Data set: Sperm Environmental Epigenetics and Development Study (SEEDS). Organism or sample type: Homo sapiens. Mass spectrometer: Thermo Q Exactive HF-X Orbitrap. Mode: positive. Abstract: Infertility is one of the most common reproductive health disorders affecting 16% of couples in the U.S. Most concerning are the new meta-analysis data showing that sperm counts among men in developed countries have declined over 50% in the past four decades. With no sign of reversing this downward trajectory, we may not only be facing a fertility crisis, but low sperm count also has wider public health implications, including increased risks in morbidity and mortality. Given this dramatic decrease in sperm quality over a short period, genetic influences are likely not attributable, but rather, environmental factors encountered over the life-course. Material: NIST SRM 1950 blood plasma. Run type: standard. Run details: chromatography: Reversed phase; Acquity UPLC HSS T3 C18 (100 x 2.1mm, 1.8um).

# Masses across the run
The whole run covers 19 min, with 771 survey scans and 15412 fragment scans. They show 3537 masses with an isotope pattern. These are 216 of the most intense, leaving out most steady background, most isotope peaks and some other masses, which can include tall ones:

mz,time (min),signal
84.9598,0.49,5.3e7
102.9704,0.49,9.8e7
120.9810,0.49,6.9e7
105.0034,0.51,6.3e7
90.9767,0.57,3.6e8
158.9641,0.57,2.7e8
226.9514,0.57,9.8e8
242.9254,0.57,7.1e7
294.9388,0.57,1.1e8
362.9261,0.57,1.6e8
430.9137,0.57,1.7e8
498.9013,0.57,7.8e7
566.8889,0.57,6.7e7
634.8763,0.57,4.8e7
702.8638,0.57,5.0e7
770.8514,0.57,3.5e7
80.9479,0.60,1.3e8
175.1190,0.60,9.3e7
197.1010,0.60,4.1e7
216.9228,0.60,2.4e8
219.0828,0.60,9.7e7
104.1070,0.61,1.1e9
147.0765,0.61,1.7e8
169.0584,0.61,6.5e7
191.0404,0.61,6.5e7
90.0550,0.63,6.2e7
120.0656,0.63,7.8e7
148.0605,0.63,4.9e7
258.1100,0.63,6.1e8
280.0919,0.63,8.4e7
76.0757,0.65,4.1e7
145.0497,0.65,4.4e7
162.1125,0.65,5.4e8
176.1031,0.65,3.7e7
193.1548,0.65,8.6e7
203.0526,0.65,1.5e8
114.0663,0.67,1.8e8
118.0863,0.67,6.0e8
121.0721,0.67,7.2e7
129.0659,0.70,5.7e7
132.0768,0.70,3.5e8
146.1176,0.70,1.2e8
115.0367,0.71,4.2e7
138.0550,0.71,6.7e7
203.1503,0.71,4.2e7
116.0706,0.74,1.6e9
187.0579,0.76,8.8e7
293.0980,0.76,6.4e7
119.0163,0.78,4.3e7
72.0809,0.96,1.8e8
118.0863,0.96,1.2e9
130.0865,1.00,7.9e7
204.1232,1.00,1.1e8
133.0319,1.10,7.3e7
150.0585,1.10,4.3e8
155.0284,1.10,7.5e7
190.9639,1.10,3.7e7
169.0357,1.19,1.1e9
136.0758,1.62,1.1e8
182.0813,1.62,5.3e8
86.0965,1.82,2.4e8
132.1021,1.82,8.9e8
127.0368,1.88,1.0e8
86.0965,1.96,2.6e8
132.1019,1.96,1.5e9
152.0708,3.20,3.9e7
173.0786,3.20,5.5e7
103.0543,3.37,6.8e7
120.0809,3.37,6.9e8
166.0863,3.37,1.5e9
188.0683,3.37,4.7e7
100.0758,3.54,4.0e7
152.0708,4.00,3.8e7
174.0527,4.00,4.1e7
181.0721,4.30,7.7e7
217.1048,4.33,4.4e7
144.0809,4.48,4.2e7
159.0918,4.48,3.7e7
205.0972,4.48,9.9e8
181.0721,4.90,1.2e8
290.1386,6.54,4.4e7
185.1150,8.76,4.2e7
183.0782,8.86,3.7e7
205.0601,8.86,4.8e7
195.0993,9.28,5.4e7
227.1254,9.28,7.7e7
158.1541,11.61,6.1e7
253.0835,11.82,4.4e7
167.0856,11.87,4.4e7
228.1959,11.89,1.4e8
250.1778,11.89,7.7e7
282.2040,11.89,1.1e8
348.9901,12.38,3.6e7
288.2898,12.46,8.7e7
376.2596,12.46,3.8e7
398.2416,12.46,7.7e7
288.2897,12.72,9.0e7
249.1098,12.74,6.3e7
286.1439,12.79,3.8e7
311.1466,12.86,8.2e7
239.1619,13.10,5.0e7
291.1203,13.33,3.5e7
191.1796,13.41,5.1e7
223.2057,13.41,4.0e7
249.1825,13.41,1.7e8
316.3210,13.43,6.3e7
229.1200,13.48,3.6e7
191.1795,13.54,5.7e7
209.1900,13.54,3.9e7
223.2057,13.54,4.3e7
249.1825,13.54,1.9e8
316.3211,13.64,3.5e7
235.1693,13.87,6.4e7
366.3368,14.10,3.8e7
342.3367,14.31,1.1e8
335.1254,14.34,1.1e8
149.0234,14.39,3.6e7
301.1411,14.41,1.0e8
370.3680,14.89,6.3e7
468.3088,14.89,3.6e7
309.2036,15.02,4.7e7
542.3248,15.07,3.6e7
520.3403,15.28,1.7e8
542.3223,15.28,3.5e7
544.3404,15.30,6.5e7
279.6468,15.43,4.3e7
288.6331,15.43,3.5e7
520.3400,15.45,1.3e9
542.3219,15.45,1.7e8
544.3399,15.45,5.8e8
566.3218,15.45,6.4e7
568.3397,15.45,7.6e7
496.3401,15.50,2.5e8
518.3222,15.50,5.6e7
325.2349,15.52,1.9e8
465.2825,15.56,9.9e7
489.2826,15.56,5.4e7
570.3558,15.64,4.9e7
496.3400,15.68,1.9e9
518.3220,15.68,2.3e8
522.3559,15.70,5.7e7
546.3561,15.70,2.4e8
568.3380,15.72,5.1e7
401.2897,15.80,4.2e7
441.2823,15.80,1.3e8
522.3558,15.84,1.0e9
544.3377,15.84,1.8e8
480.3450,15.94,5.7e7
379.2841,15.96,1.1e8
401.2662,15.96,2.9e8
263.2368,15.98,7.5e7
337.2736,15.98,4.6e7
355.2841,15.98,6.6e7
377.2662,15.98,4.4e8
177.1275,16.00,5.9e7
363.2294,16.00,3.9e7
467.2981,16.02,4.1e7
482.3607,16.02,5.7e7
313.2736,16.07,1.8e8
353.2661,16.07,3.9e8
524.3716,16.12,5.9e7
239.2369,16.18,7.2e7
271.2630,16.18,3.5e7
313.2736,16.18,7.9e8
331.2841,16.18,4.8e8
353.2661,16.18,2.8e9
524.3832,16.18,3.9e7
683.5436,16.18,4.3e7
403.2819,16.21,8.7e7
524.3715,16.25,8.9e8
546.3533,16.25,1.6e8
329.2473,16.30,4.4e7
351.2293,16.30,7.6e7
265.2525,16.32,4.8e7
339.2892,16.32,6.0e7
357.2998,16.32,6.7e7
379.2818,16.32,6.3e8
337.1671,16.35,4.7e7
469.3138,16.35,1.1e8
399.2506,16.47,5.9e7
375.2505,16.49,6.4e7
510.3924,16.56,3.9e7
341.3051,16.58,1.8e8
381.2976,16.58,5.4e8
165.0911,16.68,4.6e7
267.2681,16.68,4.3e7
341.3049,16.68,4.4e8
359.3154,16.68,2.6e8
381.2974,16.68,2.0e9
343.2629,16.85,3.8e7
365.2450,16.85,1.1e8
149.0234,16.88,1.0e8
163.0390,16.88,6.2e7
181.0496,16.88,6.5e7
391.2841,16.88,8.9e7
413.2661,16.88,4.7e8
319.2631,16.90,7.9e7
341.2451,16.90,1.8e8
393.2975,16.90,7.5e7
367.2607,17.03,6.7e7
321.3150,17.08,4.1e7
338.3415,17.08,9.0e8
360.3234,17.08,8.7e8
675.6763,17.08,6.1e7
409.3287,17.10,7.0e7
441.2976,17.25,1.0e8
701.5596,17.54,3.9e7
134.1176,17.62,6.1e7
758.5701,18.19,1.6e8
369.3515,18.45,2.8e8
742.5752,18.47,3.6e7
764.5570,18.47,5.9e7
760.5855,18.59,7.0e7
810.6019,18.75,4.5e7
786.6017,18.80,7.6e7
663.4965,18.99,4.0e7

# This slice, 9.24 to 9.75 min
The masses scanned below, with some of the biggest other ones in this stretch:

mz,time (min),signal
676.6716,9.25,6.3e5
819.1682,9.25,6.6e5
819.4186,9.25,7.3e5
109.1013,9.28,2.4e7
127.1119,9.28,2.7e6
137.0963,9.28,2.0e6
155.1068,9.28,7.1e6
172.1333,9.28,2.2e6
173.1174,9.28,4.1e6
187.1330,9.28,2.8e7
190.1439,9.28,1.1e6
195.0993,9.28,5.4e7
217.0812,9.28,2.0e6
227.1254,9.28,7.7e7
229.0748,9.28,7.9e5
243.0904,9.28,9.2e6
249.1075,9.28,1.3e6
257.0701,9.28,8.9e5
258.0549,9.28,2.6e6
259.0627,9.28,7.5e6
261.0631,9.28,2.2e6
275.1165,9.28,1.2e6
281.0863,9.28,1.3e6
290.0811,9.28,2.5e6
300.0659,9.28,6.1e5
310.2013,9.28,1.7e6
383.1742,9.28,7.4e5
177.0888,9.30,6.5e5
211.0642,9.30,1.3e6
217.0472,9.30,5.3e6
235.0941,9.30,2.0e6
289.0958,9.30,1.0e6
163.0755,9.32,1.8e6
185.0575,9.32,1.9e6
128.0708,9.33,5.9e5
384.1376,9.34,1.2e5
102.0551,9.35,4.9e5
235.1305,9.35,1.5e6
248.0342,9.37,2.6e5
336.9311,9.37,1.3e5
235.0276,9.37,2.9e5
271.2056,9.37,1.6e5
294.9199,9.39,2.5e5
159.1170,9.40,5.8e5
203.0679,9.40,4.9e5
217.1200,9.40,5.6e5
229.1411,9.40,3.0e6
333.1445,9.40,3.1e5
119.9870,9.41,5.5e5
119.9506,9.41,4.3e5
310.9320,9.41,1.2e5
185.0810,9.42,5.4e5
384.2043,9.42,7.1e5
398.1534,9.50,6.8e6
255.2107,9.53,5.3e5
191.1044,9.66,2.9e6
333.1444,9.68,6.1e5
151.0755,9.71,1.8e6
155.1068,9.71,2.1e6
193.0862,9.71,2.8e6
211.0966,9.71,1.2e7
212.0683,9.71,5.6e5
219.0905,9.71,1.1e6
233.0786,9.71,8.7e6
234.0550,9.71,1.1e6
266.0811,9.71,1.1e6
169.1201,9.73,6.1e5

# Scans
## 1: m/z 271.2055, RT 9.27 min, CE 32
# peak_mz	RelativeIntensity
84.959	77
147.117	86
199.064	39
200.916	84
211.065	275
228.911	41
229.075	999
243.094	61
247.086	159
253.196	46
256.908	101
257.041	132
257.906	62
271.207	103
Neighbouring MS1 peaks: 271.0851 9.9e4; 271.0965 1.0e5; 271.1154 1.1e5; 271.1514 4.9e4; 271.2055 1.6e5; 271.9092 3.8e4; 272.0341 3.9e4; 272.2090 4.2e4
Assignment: Best ion formula, uncertain: C19H27O+. This spectrum alone may not be enough to confirm it. Much of the strong signal is not assigned to this ion. The spectrum may be mixed.

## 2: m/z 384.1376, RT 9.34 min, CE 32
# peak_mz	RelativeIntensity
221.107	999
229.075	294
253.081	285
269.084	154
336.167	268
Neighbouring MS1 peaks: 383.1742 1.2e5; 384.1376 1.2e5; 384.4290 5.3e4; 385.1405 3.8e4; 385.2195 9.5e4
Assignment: Likely formula C20H21N3O3S ([M+H]+, ion C20H22N3O3S+). This scan alone may not settle the call.
Peak assignments:
  221.107 = C15H13N2+ (loss of C5H9NO3S)
  229.075 = C13H11NO3+•
Candidates for C20H21N3O3S [M+H]+, with the chance of each:
  O=C(O)CCN1CCN(C2=Nc3ccccc3S(=O)c3ccccc32)CC1 (in silico) (11%)
  COC(=O)CN1CCN(C2=Nc3ccccc3[S+]([O-])c3ccccc32)CC1 (in silico) (5%)
  not listed (84%)

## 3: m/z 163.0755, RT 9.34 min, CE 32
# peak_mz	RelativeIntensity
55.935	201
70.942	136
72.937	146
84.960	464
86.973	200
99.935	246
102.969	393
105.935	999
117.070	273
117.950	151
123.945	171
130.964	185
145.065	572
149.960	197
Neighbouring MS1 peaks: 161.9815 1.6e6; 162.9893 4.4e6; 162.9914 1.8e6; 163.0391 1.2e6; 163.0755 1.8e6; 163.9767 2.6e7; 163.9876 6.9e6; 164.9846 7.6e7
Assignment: Likely formula C10H10O2 ([M+H]+, ion C10H11O2+). Much of the strong signal is not assigned to this ion. The spectrum may be mixed.

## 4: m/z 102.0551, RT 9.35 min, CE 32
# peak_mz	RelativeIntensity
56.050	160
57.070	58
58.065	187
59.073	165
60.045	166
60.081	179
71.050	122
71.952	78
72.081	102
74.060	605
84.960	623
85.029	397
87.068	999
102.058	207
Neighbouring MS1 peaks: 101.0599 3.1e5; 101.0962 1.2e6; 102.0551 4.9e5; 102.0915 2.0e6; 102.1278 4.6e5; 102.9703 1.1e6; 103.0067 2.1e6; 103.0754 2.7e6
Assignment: Likely formula C4H7NO2 ([M+H]+, ion C4H8NO2+). The spectrum may be mixed.

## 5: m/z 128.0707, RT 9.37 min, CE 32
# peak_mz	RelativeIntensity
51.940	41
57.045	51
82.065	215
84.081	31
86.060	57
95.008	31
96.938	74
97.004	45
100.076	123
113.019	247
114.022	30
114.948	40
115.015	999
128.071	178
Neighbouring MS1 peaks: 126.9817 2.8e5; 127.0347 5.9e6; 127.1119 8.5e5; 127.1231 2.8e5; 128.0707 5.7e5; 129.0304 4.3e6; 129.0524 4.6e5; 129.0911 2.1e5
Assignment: Composition C6H10NO2+; not identified further. This scan alone may not settle the call. Much of the strong signal is not assigned to this ion. The spectrum may be mixed.

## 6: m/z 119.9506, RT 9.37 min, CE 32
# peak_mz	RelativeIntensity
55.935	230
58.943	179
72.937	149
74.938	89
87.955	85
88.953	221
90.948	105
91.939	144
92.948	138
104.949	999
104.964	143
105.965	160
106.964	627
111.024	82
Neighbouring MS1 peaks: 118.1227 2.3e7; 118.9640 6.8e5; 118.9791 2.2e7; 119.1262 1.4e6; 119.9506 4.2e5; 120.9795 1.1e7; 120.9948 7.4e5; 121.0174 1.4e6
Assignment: Reads as inorganic or metal-containing ion. The spectrum may be mixed.

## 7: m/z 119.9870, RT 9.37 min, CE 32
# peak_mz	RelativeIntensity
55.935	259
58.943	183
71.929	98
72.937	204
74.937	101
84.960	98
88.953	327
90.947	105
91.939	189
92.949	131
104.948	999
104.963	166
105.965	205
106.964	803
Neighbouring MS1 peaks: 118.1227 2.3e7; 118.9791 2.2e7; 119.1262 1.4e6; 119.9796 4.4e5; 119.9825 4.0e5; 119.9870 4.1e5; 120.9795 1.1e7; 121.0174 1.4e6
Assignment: Reads as inorganic or metal-containing ion. The spectrum may be mixed.

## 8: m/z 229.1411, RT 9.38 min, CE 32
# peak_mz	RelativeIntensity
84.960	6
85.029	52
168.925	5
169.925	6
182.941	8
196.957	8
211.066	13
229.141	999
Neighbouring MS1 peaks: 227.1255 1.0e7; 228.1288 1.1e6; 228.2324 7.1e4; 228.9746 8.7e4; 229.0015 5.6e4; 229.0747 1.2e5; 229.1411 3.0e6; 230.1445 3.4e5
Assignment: Reads as inorganic or metal-containing ion. This scan alone may not settle the call.

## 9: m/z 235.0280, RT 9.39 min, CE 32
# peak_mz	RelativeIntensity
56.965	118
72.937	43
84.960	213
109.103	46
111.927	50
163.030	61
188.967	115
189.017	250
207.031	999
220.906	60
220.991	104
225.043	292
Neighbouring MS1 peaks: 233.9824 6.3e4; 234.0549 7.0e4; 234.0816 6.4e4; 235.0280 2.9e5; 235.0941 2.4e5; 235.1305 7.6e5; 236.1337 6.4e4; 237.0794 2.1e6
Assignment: Reads as siloxane background ion. The spectrum may be mixed.

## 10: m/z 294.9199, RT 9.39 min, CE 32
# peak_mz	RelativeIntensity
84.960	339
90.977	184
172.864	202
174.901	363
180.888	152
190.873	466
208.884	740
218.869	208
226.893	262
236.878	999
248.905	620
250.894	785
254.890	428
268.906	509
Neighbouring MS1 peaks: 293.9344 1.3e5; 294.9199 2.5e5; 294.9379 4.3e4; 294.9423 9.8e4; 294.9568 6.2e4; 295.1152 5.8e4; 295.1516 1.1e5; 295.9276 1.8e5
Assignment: Reads as inorganic or metal-containing ion. The spectrum may be mixed.

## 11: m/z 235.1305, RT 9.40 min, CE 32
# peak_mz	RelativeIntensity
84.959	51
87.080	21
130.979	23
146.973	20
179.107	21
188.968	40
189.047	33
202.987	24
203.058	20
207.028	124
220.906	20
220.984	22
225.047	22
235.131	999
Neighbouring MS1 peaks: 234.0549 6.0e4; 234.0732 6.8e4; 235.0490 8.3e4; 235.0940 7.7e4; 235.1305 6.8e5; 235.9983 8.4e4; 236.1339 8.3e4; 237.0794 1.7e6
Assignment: Best ion formula, uncertain: C12H20NaO3+. This scan alone may not settle the call.

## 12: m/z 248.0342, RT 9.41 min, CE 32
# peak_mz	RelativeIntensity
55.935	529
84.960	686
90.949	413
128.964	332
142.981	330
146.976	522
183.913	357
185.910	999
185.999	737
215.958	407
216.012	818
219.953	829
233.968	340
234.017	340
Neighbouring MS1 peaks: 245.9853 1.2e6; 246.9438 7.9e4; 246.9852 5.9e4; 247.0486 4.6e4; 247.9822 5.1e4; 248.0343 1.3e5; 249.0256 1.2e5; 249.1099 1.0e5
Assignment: Reads as inorganic or metal-containing ion.

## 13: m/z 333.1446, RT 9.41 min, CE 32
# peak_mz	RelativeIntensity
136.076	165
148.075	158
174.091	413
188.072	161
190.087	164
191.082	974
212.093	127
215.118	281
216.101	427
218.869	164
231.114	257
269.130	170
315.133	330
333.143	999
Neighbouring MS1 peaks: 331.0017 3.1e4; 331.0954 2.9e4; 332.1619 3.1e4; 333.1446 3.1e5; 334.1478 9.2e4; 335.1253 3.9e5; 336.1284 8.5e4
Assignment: Likely formula C17H20N2O5 ([M+H]+, ion C17H21N2O5+).
Peak assignments:
  136.076 = C8H10NO+ (loss of C9H11NO4)
  148.075 = C9H10NO+ (loss of C8H11NO4)
  174.091 = C11H12NO+ (loss of C6H9NO4)
  188.072 = C11H10NO2+ (loss of C6H11NO3)
  190.087 = C11H12NO2+ (loss of C6H9NO3)
  191.082 = C10H11N2O2+ (loss of C7H10O3)
  215.118 = C13H15N2O+ (loss of C4H6O4)
  216.101 = C13H14NO2+ (loss of C4H7NO3)
  231.114 = C13H15N2O2+ (loss of C4H6O3)
  315.133 = C17H19N2O4+ (loss of H2O)
  333.143 = C17H21N2O5+ (precursor)

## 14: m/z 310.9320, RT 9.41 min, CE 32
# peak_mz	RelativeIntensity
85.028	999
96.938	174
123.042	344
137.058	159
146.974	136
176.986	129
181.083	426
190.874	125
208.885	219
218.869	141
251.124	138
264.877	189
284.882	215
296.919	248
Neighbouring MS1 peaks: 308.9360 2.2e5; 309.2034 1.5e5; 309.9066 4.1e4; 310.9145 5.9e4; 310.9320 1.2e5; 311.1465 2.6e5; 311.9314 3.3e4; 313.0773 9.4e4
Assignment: Reads as inorganic or metal-containing ion. The spectrum may be mixed.

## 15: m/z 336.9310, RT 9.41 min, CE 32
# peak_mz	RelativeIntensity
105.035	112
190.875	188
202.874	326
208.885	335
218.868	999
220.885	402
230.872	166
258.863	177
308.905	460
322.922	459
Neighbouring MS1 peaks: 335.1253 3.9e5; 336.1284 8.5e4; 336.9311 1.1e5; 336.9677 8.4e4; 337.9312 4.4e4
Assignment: Reads as inorganic or metal-containing ion.

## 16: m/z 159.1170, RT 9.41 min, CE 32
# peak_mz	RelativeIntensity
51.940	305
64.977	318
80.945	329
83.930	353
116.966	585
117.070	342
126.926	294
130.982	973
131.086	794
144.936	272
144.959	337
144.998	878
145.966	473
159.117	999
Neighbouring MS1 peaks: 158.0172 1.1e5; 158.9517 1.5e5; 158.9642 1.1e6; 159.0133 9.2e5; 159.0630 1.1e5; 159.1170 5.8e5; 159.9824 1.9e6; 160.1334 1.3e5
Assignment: Best ion formula, uncertain: C12H15+. Possibly formed in the source. The spectrum may be mixed.

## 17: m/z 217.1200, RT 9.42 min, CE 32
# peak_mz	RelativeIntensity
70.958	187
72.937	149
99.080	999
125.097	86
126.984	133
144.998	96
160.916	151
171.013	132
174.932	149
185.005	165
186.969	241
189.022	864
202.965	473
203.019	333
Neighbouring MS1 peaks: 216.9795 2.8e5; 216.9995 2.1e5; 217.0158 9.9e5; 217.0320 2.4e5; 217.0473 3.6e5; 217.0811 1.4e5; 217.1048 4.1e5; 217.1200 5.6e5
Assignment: Best ion formula, uncertain: C12H18NaO2+. Another ion of the same compound would help confirm this. The spectrum may be mixed.

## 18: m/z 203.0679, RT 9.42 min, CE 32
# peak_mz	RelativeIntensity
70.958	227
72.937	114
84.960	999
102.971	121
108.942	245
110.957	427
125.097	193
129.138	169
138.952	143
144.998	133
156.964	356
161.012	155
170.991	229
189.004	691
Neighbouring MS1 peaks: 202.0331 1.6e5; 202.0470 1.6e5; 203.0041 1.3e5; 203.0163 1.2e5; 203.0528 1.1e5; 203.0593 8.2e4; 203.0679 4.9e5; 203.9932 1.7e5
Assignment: Unassigned. The spectrum may be mixed.

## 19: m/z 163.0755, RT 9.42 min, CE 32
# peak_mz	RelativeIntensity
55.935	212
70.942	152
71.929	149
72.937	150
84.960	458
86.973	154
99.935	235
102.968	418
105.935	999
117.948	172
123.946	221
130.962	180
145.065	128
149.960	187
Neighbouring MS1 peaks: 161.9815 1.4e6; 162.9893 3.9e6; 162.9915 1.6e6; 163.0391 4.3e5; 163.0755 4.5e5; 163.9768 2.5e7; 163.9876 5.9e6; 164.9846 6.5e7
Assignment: Reads as inorganic or metal-containing ion. The spectrum may be mixed.

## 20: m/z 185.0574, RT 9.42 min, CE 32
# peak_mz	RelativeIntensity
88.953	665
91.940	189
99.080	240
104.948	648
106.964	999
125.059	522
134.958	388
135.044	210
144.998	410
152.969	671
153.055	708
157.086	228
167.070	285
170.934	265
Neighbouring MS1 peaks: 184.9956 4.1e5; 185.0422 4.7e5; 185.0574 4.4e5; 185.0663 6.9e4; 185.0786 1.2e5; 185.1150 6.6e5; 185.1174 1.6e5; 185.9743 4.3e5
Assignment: Composition C10H10NaO2+; not identified further. Another ion of the same compound would help confirm this. Much of the strong signal is not assigned to this ion. The spectrum may be mixed.

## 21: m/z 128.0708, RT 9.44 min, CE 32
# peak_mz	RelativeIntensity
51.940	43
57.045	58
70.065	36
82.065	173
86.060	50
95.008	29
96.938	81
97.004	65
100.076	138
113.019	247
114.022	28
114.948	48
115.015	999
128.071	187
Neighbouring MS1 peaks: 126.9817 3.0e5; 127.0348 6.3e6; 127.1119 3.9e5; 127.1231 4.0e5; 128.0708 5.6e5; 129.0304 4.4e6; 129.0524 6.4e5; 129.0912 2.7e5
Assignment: Composition C6H10NO2+; not identified further. This scan alone may not settle the call. Much of the strong signal is not assigned to this ion. The spectrum may be mixed.

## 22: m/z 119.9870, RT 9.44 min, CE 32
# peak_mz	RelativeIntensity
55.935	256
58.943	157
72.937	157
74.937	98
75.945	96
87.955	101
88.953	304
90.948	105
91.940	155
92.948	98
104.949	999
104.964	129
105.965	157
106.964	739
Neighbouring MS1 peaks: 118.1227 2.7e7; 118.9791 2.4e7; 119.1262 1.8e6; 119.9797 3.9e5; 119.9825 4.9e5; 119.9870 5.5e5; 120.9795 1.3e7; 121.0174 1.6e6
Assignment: Reads as inorganic or metal-containing ion. The spectrum may be mixed.

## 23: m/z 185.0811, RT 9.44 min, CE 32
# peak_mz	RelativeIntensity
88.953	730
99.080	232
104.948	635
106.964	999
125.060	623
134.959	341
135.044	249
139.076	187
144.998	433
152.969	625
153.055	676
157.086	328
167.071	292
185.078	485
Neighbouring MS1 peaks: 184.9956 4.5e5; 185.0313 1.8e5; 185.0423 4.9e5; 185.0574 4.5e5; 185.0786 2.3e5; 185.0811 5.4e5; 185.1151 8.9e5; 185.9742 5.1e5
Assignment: Best ion formula, uncertain: C9H13O4+. Much of the strong signal is not assigned to this ion. The spectrum may be mixed.

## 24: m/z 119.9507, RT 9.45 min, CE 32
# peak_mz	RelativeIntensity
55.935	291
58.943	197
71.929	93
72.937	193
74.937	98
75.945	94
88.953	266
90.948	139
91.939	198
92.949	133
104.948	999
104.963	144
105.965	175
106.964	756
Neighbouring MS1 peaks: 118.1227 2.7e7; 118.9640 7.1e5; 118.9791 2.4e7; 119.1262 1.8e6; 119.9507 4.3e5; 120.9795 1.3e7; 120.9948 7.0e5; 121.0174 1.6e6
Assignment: Reads as inorganic or metal-containing ion. The spectrum may be mixed.

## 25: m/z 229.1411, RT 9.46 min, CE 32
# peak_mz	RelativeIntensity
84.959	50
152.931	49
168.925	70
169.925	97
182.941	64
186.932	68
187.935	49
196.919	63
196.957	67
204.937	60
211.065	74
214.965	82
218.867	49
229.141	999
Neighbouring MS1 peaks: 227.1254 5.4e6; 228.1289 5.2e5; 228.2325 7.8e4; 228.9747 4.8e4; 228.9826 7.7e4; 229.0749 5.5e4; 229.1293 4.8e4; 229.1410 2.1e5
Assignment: Reads as inorganic or metal-containing ion. This scan alone may not settle the call. The spectrum may be mixed.

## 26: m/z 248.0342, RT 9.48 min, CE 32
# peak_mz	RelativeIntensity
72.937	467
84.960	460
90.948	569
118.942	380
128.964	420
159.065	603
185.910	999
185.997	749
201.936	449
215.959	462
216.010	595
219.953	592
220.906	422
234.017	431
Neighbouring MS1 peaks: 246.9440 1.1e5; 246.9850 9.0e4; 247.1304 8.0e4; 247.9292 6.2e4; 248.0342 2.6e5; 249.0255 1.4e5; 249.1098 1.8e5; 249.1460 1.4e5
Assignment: Reads as inorganic or metal-containing ion. This scan alone may not settle the call.

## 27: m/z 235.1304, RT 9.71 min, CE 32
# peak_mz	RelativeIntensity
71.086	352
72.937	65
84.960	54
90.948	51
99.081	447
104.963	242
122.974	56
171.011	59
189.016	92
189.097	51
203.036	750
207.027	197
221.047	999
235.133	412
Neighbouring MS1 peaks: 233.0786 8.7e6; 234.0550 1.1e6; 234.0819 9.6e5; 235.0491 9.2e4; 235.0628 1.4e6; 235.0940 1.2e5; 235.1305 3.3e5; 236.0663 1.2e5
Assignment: Composition C12H20NaO3+; not identified further. Another ion of the same compound would help confirm this. Much of the strong signal is not assigned to this ion. The spectrum may be mixed.

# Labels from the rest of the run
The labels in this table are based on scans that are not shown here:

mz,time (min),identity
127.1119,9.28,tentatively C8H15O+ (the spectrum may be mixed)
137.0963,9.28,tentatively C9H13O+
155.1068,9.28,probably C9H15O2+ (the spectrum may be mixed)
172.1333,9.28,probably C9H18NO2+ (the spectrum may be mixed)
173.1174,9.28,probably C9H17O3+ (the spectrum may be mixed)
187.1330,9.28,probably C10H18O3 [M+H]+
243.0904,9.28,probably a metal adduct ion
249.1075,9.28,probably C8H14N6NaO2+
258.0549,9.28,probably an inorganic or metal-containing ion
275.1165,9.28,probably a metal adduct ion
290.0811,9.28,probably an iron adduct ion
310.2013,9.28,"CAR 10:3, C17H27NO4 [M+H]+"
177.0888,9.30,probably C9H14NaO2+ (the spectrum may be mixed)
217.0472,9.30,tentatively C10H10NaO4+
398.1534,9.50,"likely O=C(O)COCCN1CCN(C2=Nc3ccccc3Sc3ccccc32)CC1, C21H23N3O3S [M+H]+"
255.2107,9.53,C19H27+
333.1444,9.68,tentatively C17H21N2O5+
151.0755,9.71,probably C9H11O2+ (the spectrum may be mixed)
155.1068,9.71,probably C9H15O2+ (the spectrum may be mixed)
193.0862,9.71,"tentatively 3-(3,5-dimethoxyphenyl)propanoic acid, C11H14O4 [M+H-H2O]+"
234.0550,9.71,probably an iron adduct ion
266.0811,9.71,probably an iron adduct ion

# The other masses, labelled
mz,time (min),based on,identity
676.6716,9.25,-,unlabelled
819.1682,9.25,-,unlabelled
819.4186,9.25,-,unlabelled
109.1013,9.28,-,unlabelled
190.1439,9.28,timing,probably [M+NH4]+ of the molecule that gives 173.1174 (C9H16O3)
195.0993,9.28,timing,probably [M+Na]+ of the molecule that gives 173.1174 (C9H16O3)
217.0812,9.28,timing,probably [M+2Na-H]+ of the molecule that gives 173.1174 (C9H16O3)
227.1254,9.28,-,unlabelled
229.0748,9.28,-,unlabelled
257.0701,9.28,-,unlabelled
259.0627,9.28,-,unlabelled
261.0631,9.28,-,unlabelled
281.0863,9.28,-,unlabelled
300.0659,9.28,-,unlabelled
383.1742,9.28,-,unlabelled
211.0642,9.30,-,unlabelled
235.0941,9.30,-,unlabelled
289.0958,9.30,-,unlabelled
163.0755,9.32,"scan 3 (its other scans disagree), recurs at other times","probably C10H10O2 [M+H]+ (the spectrum may be mixed) (perhaps background, or a peak's tail)"
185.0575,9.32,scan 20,probably C10H10NaO2+ (the spectrum may be mixed)
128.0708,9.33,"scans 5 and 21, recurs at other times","probably C6H10NO2+ (the spectrum may be mixed) (perhaps background, or a peak's tail)"
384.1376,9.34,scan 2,probably C20H21N3O3S [M+H]+
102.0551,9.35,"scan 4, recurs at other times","probably C4H7NO2 [M+H]+ (the spectrum may be mixed) (perhaps background, or a peak's tail)"
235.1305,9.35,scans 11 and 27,tentatively C12H20NaO3+
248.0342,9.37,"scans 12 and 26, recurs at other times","probably an inorganic or metal-containing ion (perhaps background, or a peak's tail)"
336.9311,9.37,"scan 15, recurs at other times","probably an inorganic or metal-containing ion (perhaps background, or a peak's tail)"
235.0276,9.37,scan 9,probably a siloxane background ion
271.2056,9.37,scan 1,tentatively C19H27O+ (the spectrum may be mixed)
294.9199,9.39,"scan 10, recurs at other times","probably an inorganic or metal-containing ion (perhaps background, or a peak's tail)"
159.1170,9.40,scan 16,tentatively C12H15+ (the spectrum may be mixed)
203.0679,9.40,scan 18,unlabelled
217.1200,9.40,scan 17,tentatively C12H18NaO2+ (the spectrum may be mixed)
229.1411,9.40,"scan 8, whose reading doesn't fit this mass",unlabelled
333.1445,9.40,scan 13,probably C17H20N2O5 [M+H]+
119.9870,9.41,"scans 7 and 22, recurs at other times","probably an inorganic or metal-containing ion (perhaps background, or a peak's tail)"
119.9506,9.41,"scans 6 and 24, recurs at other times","probably an inorganic or metal-containing ion (perhaps background, or a peak's tail)"
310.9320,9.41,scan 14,probably an inorganic or metal-containing ion
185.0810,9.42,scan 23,tentatively C9H13O4+ (the spectrum may be mixed)
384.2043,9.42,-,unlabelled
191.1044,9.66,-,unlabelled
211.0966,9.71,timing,"probably [M+H]+ of the molecule that gives 193.0862 (tentatively 3-(3,5-dimethoxyphenyl)propanoic acid)"
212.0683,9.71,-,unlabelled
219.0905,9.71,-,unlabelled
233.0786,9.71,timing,"probably [M+Na]+ of the molecule that gives 193.0862 (tentatively 3-(3,5-dimethoxyphenyl)propanoic acid)"
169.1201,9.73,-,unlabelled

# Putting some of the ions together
- At 9.28 min, 4 masses probably come from one molecule, C9H16O3: 173.1174 [M+H]+, 195.0993 [M+Na]+, 190.1439 [M+NH4]+ and 217.0812 [M+2Na-H]+.
- At 9.71 min, 3 masses probably come from one molecule, tentatively 3-(3,5-dimethoxyphenyl)propanoic acid (C11H14O4): 193.0862 [M+H-H2O]+, 211.0966 [M+H]+ and 233.0786 [M+Na]+.